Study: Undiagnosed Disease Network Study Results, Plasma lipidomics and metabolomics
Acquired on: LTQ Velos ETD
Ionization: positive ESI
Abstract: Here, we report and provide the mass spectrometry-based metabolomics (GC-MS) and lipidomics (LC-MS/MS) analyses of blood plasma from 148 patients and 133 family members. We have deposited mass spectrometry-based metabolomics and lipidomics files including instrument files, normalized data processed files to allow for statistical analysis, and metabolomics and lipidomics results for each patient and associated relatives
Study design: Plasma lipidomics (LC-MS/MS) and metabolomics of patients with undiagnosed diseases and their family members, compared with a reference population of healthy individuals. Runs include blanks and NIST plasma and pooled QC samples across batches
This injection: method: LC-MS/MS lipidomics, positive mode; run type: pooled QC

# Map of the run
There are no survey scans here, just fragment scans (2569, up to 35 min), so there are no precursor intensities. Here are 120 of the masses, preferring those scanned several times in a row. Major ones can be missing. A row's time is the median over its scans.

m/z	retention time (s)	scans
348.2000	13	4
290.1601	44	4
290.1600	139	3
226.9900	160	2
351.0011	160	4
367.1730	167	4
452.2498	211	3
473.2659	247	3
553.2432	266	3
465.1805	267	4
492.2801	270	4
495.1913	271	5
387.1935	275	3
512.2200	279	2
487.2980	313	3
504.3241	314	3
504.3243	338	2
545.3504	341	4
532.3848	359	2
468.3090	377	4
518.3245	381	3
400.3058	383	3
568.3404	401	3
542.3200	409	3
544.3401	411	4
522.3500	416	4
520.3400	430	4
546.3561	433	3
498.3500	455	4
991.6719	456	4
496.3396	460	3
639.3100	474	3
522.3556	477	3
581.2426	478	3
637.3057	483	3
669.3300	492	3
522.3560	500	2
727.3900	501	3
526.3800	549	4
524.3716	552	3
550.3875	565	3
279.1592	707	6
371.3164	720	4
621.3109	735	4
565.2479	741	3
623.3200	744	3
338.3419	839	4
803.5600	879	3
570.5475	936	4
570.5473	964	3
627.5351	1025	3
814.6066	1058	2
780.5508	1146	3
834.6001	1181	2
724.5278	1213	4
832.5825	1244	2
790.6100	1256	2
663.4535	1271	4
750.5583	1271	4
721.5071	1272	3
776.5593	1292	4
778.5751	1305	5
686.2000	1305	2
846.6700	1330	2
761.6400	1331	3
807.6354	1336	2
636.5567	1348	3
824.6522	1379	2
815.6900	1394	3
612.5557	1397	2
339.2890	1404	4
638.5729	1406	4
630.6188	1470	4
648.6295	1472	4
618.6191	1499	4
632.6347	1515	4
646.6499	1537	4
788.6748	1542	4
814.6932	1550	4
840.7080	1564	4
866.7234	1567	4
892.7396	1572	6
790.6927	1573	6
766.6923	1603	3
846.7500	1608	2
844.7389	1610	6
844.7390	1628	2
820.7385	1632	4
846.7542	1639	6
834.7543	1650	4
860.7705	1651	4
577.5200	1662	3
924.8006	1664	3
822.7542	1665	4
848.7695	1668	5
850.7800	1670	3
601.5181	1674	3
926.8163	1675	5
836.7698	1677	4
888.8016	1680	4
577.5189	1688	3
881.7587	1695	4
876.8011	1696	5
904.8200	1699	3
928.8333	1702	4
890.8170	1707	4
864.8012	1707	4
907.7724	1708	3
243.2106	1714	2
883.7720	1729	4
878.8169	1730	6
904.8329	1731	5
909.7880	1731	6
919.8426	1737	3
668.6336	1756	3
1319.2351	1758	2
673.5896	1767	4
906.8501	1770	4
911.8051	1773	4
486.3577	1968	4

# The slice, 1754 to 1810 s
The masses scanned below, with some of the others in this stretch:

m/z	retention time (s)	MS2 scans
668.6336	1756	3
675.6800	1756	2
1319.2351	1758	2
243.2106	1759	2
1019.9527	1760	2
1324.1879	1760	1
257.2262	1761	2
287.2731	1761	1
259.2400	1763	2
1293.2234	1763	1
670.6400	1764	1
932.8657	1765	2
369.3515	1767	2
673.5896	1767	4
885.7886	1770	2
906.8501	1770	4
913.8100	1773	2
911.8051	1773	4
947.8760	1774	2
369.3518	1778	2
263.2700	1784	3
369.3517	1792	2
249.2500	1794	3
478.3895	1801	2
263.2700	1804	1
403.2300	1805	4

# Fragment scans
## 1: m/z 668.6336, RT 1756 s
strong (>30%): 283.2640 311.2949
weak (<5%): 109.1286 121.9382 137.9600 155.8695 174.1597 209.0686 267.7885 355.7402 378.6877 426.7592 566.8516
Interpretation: Tentatively the lipid CE 18:1 (C45H78O2, [M+NH4]+). Estimated probability 0.56.
Annotated peaks: 283.2640 = C18H35O2+; 311.2949 = C20H39O2+

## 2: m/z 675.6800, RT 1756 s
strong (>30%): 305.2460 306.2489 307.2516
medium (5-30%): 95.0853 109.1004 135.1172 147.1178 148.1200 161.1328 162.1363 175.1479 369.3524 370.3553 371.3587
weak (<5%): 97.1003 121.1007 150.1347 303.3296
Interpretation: Small ions: 161.1328 C12H17+, 147.1178 C11H15+, 135.1172 C10H15+, 95.0853 C7H11+.

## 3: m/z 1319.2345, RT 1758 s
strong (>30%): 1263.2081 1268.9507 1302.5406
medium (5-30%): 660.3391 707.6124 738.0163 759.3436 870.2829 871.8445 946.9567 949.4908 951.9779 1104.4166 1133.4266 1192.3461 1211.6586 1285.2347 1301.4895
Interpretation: Best ion formula, uncertain: C90H160NO4+. Another ion of the same compound would help confirm this. Much of the strong signal is not assigned to this ion.

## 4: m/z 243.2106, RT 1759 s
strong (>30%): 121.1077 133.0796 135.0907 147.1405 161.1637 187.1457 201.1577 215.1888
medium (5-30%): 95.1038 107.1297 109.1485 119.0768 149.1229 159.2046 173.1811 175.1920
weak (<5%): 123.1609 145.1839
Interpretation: The ion is C18H27+. A better scan would help confirm this. Much of the strong signal is not assigned to this ion.

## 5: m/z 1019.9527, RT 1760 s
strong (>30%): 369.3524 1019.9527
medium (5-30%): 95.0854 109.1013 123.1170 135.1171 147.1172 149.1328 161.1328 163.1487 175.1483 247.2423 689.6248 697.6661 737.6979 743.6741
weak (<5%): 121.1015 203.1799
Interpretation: Best ion formula, uncertain: C72H123O2+. Estimated probability 0.59.
Candidates for C72H122O2 [M+H]+, with the chance of each: CC(C)CCCC(C)C1CCC2C3CC=C4CC(CCCCCCCCC=CCCCCCCCC(=O)OC5CCC6(C)C(=CCC7C6CCC6(C)C(C(C)CCCC(C)C)CCC76)C5)CCC4(C)C3CCC12C (0.40); not listed (0.60)
Annotated peaks: 95.0854 = C7H11+; 109.1013 = C8H13+; 121.1015 = C9H13+; 123.1170 = C9H15+; 135.1171 = C10H15+; 147.1172 = C11H15+; 149.1328 = C11H17+; 161.1328 = C12H17+; 163.1487 = C12H19+; 175.1483 = C13H19+; 203.1799 = C15H23+; 247.2423 = C18H31+; 369.3524 = C27H45+; 689.6248 = C48H81O2+; 697.6661 = C51H85+; 737.6979 = C54H89+; 743.6741 = C52H87O2+; 1019.9527 = C72H123O2+ precursor

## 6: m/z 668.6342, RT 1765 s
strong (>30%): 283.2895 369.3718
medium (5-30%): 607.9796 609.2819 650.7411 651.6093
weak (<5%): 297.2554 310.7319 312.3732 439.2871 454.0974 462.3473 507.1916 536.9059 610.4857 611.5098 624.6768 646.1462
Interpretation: Best ion formula, uncertain: C45H82NO2+. Estimated probability 0.78.
Annotated peaks: 369.3718 = C24H49O2+; 651.6093 = C45H79O2+ (NH3 lost)

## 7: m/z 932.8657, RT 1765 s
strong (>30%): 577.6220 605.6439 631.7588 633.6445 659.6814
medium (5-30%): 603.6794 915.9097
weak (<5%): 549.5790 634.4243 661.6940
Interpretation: Best ion formula, uncertain: C59H114NO6+. A better scan would help confirm this.

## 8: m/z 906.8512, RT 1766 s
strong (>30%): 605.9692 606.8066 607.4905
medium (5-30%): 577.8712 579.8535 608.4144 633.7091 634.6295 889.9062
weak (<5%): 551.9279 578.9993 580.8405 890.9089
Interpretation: Best ion formula, uncertain: C57H112NO6+. A better scan would help confirm this. Much of the strong signal is not assigned to this ion.

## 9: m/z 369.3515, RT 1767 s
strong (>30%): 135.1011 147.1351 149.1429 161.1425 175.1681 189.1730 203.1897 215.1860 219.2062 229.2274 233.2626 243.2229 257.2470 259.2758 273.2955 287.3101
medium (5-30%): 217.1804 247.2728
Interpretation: Best ion formula, uncertain: C27H45+. A better scan would help confirm this. Much of the strong signal is not assigned to this ion.

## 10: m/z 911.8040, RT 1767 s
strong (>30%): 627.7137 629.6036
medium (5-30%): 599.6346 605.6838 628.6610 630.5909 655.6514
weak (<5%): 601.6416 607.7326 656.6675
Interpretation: The ion is C57H108NaO6+. A better scan would help confirm this.

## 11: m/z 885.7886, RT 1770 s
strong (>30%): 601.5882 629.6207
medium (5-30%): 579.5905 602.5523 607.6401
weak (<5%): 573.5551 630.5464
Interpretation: C55H106NaO6+; most likely C55H106O6 as [M+Na]+. No structure assigned. Estimated probability 0.92. Likely class: Glycerolipids. A better scan would help confirm this.
Annotated peaks: 601.5882 = C39H78NaO2+; 607.6401 = C41H83O2+; 629.6207 = C41H82NaO2+

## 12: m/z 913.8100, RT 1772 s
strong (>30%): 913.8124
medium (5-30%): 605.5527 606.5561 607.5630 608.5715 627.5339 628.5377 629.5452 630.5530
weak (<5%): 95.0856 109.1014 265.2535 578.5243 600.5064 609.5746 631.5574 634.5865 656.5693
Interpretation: Best ion formula, uncertain: C57H108NaO6+.

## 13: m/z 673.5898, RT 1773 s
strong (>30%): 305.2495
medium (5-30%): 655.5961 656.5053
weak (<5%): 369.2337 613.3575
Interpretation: Best ion formula, uncertain: C45H78NaO2+. A better scan would help confirm this.

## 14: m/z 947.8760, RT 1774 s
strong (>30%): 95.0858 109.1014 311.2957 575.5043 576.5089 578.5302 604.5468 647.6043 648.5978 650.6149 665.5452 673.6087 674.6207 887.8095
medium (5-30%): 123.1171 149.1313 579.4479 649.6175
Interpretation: Best ion formula, uncertain: C59H115N2O6+. A better scan would help confirm this. Estimated probability 0.74.
Annotated peaks: 95.0858 = C7H11+; 109.1014 = C8H13+; 123.1171 = C9H15+; 311.2957 = C20H39O2+; 575.5043 = C37H67O4+; 579.4479 = C34H61NO6+•; 665.5452 = C39H73N2O6+; 673.6087 = C39H81N2O6+; 887.8095 = C57H107O6+ (C2H8N2 lost)

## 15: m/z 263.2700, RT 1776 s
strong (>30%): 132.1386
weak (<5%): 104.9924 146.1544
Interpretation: Best ion formula, uncertain: C14H35N2O2+. Estimated probability 0.74.
Annotated peaks: 132.1386 = C7H18NO+

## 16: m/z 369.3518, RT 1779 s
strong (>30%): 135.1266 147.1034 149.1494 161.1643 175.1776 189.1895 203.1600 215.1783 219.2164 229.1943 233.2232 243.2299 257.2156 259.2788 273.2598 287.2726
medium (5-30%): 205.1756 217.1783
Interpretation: Best ion formula, uncertain: C27H45+. A better scan would help confirm this. Much of the strong signal is not assigned to this ion.

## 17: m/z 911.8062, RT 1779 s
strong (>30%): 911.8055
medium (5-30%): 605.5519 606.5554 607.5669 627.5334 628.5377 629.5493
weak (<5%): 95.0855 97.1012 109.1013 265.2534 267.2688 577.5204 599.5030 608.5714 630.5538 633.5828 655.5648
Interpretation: C57H108NaO6+; most likely C57H108O6 as [M+Na]+. No structure assigned. Estimated probability 0.87.
Annotated peaks: 95.0855 = C7H11+; 97.1012 = C7H13+; 109.1013 = C8H13+; 265.2534 = C18H33O+; 267.2688 = C18H35O+; 577.5204 = C37H69O4+; 599.5030 = C37H68NaO4+; 605.5519 = C39H73O4+; 627.5334 = C39H72NaO4+; 655.5648 = C41H76NaO4+; 911.8055 = C57H108NaO6+ precursor

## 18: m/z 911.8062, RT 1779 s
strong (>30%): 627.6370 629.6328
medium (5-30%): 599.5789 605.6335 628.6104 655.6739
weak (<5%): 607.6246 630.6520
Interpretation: The ion is C57H108NaO6+. A better scan would help confirm this.

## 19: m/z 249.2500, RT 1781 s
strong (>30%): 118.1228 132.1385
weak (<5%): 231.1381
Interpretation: Unknown.

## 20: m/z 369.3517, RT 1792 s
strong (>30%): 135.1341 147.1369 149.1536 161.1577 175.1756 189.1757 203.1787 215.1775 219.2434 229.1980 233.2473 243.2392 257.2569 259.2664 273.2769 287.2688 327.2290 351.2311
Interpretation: Best ion formula, uncertain: C27H45+. A better scan would help confirm this. Much of the strong signal is not assigned to this ion.

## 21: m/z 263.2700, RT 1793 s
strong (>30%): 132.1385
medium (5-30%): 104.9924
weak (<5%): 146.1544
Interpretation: Best ion formula, uncertain: C14H35N2O2+. Estimated probability 0.74.
Annotated peaks: 132.1385 = C7H18NO+

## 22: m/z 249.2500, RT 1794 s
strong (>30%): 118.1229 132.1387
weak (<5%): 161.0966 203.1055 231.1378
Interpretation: No confident match or formula.

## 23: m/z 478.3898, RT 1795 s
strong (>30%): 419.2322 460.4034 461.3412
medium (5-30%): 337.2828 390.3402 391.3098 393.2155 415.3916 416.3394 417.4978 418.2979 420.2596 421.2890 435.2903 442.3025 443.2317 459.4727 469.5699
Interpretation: Best ion formula, uncertain: C29H52NO4+. A better scan would help confirm this.

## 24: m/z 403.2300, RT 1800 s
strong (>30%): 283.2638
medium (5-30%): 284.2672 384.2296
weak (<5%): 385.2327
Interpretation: Tentative formulas, best first: C24H35O3S+, score 0.35.

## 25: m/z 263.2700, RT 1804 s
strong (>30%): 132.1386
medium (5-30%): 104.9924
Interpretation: Best ion formula, uncertain: C14H35N2O2+. Estimated probability 0.74.
Annotated peaks: 132.1386 = C7H18NO+

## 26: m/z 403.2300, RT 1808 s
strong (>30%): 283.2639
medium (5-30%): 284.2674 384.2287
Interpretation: Tentative formulas, best first: C24H35O3S+, score 0.34.

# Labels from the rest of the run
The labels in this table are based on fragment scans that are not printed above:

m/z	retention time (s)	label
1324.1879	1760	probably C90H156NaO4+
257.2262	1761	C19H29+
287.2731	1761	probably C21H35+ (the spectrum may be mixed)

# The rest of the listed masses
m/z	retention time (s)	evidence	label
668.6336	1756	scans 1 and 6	tentatively CE 18:1, C45H78O2 [M+NH4]+
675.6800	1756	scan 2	not assigned
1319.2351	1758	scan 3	tentatively C90H160NO4+ (the spectrum may be mixed)
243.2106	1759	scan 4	probably C18H27+ (the spectrum may be mixed)
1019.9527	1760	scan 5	tentatively C72H123O2+
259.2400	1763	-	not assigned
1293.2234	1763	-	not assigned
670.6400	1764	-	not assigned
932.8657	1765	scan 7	tentatively C59H114NO6+
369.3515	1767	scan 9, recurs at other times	tentatively C27H45+ (the spectrum may be mixed) (perhaps background, or a peak's tail)
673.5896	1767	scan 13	tentatively C45H78NaO2+
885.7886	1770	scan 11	probably C55H106O6 [M+Na]+
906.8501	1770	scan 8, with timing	probably [M+NH4]+ of the molecule that gives 911.8051 (C57H108O6)
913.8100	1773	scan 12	perhaps an isotope peak of C57H108NaO6+
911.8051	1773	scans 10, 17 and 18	probably C57H108O6 [M+Na]+
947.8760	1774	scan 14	tentatively C59H115N2O6+
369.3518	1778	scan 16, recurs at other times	tentatively C27H45+ (the spectrum may be mixed) (perhaps background, or a peak's tail)
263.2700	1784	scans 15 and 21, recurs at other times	tentatively C14H35N2O2+ (perhaps background, or a peak's tail)
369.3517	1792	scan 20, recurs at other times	tentatively C27H45+ (the spectrum may be mixed) (perhaps background, or a peak's tail)
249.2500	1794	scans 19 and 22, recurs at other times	not assigned (perhaps background, or a peak's tail)
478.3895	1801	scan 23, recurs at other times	tentatively C29H52NO4+ (perhaps background, or a peak's tail)
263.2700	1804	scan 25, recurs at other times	tentatively C14H35N2O2+ (perhaps background, or a peak's tail)
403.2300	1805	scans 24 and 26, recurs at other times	not assigned (perhaps background, or a peak's tail)

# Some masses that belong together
- At 1773 s, 2 masses probably come from one molecule, C57H108O6: 911.8051 [M+Na]+ and 906.8501 [M+NH4]+.